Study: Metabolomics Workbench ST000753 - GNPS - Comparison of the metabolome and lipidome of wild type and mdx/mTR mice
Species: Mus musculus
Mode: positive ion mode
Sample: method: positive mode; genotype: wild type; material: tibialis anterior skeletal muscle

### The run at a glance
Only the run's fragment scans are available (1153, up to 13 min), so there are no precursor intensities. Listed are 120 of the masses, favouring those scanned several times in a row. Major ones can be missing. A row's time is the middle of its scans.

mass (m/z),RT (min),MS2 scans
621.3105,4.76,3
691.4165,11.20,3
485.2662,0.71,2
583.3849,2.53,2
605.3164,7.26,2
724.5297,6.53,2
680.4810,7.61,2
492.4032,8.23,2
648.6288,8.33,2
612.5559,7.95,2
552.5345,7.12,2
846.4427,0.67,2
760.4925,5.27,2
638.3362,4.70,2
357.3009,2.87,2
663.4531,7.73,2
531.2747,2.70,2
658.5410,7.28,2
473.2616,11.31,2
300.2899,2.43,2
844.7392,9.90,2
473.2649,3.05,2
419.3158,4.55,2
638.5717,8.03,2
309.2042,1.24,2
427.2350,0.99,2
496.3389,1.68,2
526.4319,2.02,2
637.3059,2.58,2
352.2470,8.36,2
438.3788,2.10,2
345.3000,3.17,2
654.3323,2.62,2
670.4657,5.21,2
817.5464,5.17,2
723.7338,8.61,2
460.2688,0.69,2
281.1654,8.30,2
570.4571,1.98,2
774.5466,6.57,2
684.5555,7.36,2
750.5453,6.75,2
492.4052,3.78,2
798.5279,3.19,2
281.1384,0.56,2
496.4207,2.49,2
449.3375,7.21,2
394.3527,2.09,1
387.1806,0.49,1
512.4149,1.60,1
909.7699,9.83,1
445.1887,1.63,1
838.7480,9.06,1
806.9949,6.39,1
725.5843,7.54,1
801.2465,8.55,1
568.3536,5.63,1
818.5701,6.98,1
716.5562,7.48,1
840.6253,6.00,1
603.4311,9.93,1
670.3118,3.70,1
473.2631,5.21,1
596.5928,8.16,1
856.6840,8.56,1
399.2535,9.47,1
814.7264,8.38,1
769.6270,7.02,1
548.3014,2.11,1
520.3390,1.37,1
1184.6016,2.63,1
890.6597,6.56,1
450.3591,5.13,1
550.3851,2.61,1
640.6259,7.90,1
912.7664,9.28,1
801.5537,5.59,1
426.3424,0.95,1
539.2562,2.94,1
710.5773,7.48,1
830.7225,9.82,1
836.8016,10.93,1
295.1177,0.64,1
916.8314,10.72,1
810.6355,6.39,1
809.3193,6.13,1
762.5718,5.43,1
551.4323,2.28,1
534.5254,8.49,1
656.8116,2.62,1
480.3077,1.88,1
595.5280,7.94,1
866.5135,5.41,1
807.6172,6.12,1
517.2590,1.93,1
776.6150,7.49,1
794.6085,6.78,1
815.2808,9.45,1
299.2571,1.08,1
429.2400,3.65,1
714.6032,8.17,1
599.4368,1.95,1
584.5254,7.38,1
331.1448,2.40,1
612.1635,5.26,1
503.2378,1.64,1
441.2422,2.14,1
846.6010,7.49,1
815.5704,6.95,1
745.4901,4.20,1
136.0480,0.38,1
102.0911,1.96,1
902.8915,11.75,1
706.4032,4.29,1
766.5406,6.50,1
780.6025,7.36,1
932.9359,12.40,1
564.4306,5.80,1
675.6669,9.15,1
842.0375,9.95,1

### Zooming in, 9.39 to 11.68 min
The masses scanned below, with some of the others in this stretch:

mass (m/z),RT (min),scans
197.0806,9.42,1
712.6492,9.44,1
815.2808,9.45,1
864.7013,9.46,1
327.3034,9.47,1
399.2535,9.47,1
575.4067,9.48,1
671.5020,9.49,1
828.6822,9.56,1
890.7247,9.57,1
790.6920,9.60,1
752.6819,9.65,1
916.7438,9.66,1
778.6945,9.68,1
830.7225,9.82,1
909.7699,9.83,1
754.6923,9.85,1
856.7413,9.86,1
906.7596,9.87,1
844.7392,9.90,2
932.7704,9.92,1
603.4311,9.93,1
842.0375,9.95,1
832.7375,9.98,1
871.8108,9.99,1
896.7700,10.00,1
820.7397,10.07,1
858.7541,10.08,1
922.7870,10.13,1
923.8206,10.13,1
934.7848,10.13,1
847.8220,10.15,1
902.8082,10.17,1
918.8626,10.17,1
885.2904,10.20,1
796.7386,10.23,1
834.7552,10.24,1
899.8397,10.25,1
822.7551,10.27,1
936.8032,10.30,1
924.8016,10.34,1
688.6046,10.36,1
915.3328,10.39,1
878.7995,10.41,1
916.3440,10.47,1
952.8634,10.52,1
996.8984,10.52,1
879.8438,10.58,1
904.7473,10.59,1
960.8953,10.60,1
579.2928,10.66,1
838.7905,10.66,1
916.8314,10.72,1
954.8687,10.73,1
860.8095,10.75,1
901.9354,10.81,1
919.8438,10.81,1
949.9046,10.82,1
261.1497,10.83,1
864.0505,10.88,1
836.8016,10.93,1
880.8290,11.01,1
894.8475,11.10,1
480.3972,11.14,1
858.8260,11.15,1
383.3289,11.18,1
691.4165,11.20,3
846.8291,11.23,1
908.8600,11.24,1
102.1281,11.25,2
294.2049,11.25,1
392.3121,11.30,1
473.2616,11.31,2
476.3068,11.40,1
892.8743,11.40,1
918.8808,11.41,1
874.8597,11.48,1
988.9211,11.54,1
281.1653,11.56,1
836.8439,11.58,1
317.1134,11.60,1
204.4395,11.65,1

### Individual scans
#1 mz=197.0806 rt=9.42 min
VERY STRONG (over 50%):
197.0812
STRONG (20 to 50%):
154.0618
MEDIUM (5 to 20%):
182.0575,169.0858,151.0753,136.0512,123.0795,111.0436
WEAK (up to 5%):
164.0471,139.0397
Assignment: The ion is C10H13O4+.
Peak formulas, by exact mass:
111.0436 = C6H7O2+
123.0795 = C8H11O+
136.0512 = C8H8O2+•
139.0397 = C7H7O3+
151.0753 = C9H11O2+
154.0618 = C8H10O3+•
164.0471 = C9H8O3+•
169.0858 = C9H13O3+
182.0575 = C9H10O4+•
197.0812 = precursor

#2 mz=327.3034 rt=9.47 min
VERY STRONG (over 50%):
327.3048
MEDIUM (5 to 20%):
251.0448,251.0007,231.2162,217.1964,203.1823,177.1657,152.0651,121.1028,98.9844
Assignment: No formula scored well. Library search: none.

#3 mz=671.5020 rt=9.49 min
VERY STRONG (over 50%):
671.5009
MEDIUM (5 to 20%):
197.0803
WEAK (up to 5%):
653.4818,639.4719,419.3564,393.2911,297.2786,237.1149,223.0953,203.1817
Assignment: No formula scored well. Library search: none.

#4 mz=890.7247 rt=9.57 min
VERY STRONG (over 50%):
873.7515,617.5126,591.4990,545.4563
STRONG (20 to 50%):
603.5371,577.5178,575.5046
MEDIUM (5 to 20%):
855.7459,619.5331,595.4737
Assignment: The ion is C57H96NO6+.
Peak formulas, by exact mass:
545.4563 = C35H61O4+
575.5046 = C37H67O4+
577.5178 = C37H69O4+
591.4990 = C37H67O5+
595.4737 = C39H63O4+
617.5126 = C39H69O5+

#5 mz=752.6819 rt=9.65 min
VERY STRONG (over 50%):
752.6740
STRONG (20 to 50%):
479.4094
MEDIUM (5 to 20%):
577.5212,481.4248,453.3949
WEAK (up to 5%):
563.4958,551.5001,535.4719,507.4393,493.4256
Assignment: Likely formula C46H86O6 ([M+NH4]+, ion C46H90NO6+).
Peak formulas, by exact mass:
453.3949 = C28H53O4+
479.4094 = C30H55O4+
481.4248 = C30H57O4+
493.4256 = C31H57O4+
507.4393 = C32H59O4+
535.4719 = C34H63O4+
551.5001 = C35H67O4+
577.5212 = C37H69O4+
752.6740 = precursor

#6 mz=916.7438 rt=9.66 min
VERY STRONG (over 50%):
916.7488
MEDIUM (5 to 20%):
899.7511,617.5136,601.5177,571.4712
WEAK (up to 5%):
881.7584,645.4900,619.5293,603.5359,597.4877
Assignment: The ion is best explained as C59H98NO6+.
Peak formulas, by exact mass:
571.4712 = C37H63O4+
597.4877 = C39H65O4+
601.5177 = C39H69O4+
603.5359 = C39H71O4+
617.5136 = C39H69O5+
619.5293 = C39H71O5+
645.4900 = C43H65O4+
916.7488 = precursor

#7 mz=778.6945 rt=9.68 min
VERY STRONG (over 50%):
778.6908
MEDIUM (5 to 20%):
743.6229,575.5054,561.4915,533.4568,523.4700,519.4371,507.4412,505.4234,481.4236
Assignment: [M+NH4]+ of TG 45:2, C48H88O6 (rule-based lipid annotation).
Peak formulas, by exact mass:
481.4236 = C30H57O4+
505.4234 = C32H57O4+
507.4412 = C32H59O4+
519.4371 = C33H59O4+
523.4700 = C33H63O4+
533.4568 = C34H61O4+
575.5054 = C37H67O4+
778.6908 = precursor

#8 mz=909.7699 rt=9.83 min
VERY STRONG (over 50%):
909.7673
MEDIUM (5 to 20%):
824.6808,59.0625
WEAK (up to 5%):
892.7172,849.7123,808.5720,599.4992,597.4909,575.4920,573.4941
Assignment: Ion formula probably C57H101N2O6+. Another ion of the same compound would help confirm this.
Peak formulas, by exact mass:
575.4920 = C39H63N2O+
597.4909 = C39H65O4+
824.6808 = C52H90NO6+
849.7123 = C54H93N2O5+
909.7673 = precursor

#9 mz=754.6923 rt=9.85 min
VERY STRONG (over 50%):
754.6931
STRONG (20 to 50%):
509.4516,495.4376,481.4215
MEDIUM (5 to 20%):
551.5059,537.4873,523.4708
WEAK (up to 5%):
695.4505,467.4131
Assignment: Level 3: TG 43:0 | C46H88O6 | [M+NH4]+. Sum composition; the individual chains are not resolved.
Peak formulas, by exact mass:
495.4376 = C31H59O4+
523.4708 = C33H63O4+
537.4873 = C34H65O4+
551.5059 = C35H67O4+
754.6931 = precursor

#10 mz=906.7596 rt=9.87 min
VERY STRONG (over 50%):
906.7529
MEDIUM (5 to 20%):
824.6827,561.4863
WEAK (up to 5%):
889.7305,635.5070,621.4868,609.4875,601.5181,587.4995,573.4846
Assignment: Likely formula C58H96O6 ([M+NH4]+, ion C58H100NO6+).
Peak formulas, by exact mass:
561.4863 = C36H65O4+
573.4846 = C37H65O4+
587.4995 = C38H67O4+
601.5181 = C39H69O4+
609.4875 = C40H65O4+
621.4868 = C41H65O4+
635.5070 = C42H67O4+
889.7305 = C58H97O6+
906.7529 = precursor

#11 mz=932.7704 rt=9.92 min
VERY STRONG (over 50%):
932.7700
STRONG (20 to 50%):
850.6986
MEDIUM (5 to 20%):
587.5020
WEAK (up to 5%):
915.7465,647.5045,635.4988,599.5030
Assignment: [M+NH4]+ of TG 57:9, C60H98O6 (rule-based lipid annotation).
Peak formulas, by exact mass:
587.5020 = C38H67O4+
599.5030 = C39H67O4+
635.4988 = C42H67O4+
647.5045 = C43H67O4+
850.6986 = C55H94O6+•
915.7465 = C60H99O6+
932.7700 = precursor

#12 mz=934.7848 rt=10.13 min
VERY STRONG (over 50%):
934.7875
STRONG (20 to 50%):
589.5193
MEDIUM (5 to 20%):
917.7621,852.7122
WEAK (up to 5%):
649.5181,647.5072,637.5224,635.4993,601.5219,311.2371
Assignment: The ion is C60H104NO6+. Class: Glycerolipids.
Peak formulas, by exact mass:
311.2371 = C22H31O+
589.5193 = C38H69O4+
635.4993 = C42H67O4+
637.5224 = C42H69O4+
647.5072 = C43H67O4+
649.5181 = C43H69O4+
852.7122 = C54H94NO6+
917.7621 = C60H101O6+
934.7875 = precursor

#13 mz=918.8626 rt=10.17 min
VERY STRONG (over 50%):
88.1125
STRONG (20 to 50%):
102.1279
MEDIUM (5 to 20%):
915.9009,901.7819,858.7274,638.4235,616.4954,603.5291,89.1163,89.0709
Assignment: By mass alone: 102.1279 C6H16N+, 89.0709 C3H9N2O+, 88.1125 C5H14N+. No formula scored well. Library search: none.

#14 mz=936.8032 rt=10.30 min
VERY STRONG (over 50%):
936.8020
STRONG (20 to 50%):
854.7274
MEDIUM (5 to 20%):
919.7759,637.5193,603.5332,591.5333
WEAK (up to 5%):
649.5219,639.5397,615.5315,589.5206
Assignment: The ion is C60H106NO6+. Class: Glycerolipids.
Peak formulas, by exact mass:
589.5206 = C38H69O4+
591.5333 = C38H71O4+
603.5332 = C39H71O4+
615.5315 = C40H71O4+
637.5193 = C42H69O4+
649.5219 = C43H69O4+
854.7274 = C54H96NO6+
919.7759 = C60H103O6+
936.8020 = precursor

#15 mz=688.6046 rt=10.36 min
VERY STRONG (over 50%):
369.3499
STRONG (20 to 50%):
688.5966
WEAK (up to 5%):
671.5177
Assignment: Level 3: CE 20:5 | C47H74O2 | [M+NH4]+.
Peak formulas, by exact mass:
369.3499 = C27H45+
688.5966 = precursor

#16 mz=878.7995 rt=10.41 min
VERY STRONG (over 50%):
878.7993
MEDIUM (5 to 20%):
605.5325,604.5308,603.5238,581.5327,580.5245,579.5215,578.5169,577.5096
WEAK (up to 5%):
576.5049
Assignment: No formula scored well. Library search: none. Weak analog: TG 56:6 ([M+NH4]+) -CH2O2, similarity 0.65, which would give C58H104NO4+.

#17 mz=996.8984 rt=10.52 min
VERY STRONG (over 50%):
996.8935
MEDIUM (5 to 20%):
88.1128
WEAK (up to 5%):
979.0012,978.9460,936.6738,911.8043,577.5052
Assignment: Ion formula probably C64H118NO6+.
Peak formulas, by exact mass:
577.5052 = C36H67NO4+•
911.8043 = C59H107O6+
996.8935 = precursor

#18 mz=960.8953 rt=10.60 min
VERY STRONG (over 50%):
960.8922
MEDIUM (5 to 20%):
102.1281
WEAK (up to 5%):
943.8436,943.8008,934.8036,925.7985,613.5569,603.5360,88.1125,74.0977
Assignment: Ion formula probably C61H118NO6+.
Peak formulas, by exact mass:
603.5360 = C39H71O4+
960.8922 = precursor

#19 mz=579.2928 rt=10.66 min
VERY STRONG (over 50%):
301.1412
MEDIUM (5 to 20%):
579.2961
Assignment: Ion formula probably C32H44NaO8+. This scan alone may not settle the call.
Peak formulas, by exact mass:
301.1412 = C16H22NaO4+
579.2961 = precursor

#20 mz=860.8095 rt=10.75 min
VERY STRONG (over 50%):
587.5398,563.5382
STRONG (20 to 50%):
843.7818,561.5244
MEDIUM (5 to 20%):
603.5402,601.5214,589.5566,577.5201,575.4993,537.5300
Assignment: Level 3: C55H102O5 | [M+NH4]+ | TG O-52:3 or isomer.
Peak formulas, by exact mass:
561.5244 = C37H69O3+
563.5382 = C37H71O3+
587.5398 = C39H71O3+

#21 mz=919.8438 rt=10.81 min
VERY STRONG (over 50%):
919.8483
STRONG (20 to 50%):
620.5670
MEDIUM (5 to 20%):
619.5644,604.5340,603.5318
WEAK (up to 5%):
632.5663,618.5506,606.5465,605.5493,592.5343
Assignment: Ion formula probably C57H111N2O6+. Another ion of the same compound would help confirm this.

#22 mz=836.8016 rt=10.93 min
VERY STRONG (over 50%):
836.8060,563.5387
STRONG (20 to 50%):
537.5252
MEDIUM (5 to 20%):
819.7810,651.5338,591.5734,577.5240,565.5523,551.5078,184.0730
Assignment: Ion formula probably C53H106NO5+.
Peak formulas, by exact mass:
537.5252 = C35H69O3+
563.5387 = C37H71O3+
565.5523 = C37H73O3+
591.5734 = C39H75O3+
819.7810 = C53H103O5+
836.8060 = precursor

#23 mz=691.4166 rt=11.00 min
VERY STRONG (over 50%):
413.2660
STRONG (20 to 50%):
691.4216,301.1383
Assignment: Ion formula probably C40H60NaO8+. This scan alone may not settle the call.

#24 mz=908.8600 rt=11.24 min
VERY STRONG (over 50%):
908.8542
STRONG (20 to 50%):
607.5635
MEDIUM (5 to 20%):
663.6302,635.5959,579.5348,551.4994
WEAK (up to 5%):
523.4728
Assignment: [M+NH4]+ of TG 54:0, C57H110O6 (rule-based lipid annotation).
Peak formulas, by exact mass:
523.4728 = C33H63O4+
579.5348 = C37H71O4+
607.5635 = C39H75O4+
635.5959 = C41H79O4+
663.6302 = C43H83O4+
908.8542 = precursor

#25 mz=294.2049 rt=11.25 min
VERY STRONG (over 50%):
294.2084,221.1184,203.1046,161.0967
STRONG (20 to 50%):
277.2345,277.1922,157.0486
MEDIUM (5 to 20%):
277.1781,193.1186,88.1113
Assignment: Mass differences fit NH3 to 277.1781. By mass alone: 88.1113 C5H14N+. No formula scored well. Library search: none.

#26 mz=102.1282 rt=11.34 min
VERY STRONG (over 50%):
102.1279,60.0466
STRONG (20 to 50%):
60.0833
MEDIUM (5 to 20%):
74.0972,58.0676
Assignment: Ion formula probably C6H16N+.

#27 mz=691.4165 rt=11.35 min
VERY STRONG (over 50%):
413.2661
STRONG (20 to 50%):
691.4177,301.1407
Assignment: Ion formula probably C40H60NaO8+. This scan alone may not settle the call.
Peak formulas, by exact mass:
301.1407 = C16H22NaO4+
691.4177 = precursor

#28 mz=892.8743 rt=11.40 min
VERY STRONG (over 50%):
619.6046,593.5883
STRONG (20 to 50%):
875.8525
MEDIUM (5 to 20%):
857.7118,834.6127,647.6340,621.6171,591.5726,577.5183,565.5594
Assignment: No formula scored well. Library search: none.

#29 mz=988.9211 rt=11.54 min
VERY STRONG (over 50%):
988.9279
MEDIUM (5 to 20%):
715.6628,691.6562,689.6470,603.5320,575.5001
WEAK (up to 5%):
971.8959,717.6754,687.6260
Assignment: Ion formula probably C63H122NO6+.
Peak formulas, by exact mass:
575.5001 = C37H67O4+
603.5320 = C39H71O4+
687.6260 = C45H83O4+
689.6470 = C45H85O4+
691.6562 = C45H87O4+
715.6628 = C47H87O4+
717.6754 = C47H89O4+
971.8959 = C63H119O6+
988.9279 = precursor

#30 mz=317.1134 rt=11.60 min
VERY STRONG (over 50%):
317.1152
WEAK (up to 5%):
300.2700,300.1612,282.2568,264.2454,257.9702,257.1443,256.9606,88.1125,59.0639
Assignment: By mass alone: 88.1125 C5H14N+. No formula scored well. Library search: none.

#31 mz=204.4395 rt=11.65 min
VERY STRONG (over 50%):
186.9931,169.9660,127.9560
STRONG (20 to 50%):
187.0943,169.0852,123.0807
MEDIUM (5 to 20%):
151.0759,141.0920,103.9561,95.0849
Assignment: No formula scored well. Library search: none.

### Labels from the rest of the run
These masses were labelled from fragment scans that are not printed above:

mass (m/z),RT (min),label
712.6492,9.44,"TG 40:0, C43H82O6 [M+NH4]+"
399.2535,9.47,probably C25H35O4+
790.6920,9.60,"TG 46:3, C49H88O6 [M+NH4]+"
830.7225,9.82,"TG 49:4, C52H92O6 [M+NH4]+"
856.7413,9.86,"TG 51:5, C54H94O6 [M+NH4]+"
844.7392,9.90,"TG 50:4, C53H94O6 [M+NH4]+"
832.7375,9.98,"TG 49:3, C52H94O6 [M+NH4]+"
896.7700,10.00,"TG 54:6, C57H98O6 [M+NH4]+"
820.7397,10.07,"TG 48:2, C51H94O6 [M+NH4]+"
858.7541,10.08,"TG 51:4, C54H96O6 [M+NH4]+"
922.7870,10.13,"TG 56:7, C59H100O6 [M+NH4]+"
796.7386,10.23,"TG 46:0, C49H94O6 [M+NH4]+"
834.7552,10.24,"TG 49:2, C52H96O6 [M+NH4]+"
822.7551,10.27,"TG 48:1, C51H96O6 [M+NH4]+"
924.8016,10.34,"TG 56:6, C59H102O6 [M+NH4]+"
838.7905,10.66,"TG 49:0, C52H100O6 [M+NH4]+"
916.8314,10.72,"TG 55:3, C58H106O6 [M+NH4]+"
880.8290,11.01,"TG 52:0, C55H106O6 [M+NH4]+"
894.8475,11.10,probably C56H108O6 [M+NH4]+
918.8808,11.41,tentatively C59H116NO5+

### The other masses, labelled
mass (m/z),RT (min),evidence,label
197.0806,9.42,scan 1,C10H13O4+
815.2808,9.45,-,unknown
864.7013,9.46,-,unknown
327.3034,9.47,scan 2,unknown
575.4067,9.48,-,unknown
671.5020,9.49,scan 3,unknown
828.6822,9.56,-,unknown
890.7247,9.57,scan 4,C57H96NO6+
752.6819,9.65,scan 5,probably C46H86O6 [M+NH4]+
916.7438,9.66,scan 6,C59H98NO6+
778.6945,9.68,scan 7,"TG 45:2, C48H88O6 [M+NH4]+"
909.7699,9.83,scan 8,tentatively C57H101N2O6+
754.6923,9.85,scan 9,"TG 43:0, C46H88O6 [M+NH4]+"
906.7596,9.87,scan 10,probably C58H96O6 [M+NH4]+
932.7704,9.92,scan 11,"TG 57:9, C60H98O6 [M+NH4]+"
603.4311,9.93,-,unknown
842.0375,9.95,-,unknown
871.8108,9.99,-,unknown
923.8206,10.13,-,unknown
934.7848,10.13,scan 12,C60H104NO6+
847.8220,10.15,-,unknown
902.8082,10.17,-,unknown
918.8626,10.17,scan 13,unknown
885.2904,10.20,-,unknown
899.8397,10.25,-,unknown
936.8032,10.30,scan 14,C60H106NO6+
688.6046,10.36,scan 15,"CE 20:5, C47H74O2 [M+NH4]+"
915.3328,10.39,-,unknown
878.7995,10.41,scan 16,unknown
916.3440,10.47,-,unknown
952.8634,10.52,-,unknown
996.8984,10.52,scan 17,tentatively C64H118NO6+
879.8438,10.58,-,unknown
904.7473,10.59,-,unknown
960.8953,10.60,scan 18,tentatively C61H118NO6+
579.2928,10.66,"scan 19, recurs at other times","tentatively C32H44NaO8+ (perhaps background, or a peak's tail)"
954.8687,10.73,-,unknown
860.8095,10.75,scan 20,"tentatively TG O-52:3 or an isomer, C55H102O5 [M+NH4]+"
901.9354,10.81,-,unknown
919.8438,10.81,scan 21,tentatively C57H111N2O6+
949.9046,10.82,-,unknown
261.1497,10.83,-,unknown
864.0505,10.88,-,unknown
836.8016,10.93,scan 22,tentatively C53H106NO5+
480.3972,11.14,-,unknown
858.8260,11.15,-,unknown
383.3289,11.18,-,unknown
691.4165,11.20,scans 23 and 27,tentatively C40H60NaO8+
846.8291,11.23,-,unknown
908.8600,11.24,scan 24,"TG 54:0, C57H110O6 [M+NH4]+"
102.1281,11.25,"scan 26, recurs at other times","tentatively C6H16N+ (perhaps background, or a peak's tail)"
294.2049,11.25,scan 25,unknown
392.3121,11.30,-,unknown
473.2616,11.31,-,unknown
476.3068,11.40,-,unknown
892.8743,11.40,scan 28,unknown
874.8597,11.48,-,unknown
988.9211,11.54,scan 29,tentatively C63H122NO6+
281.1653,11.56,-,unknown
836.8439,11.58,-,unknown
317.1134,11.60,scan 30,unknown
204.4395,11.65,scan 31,unknown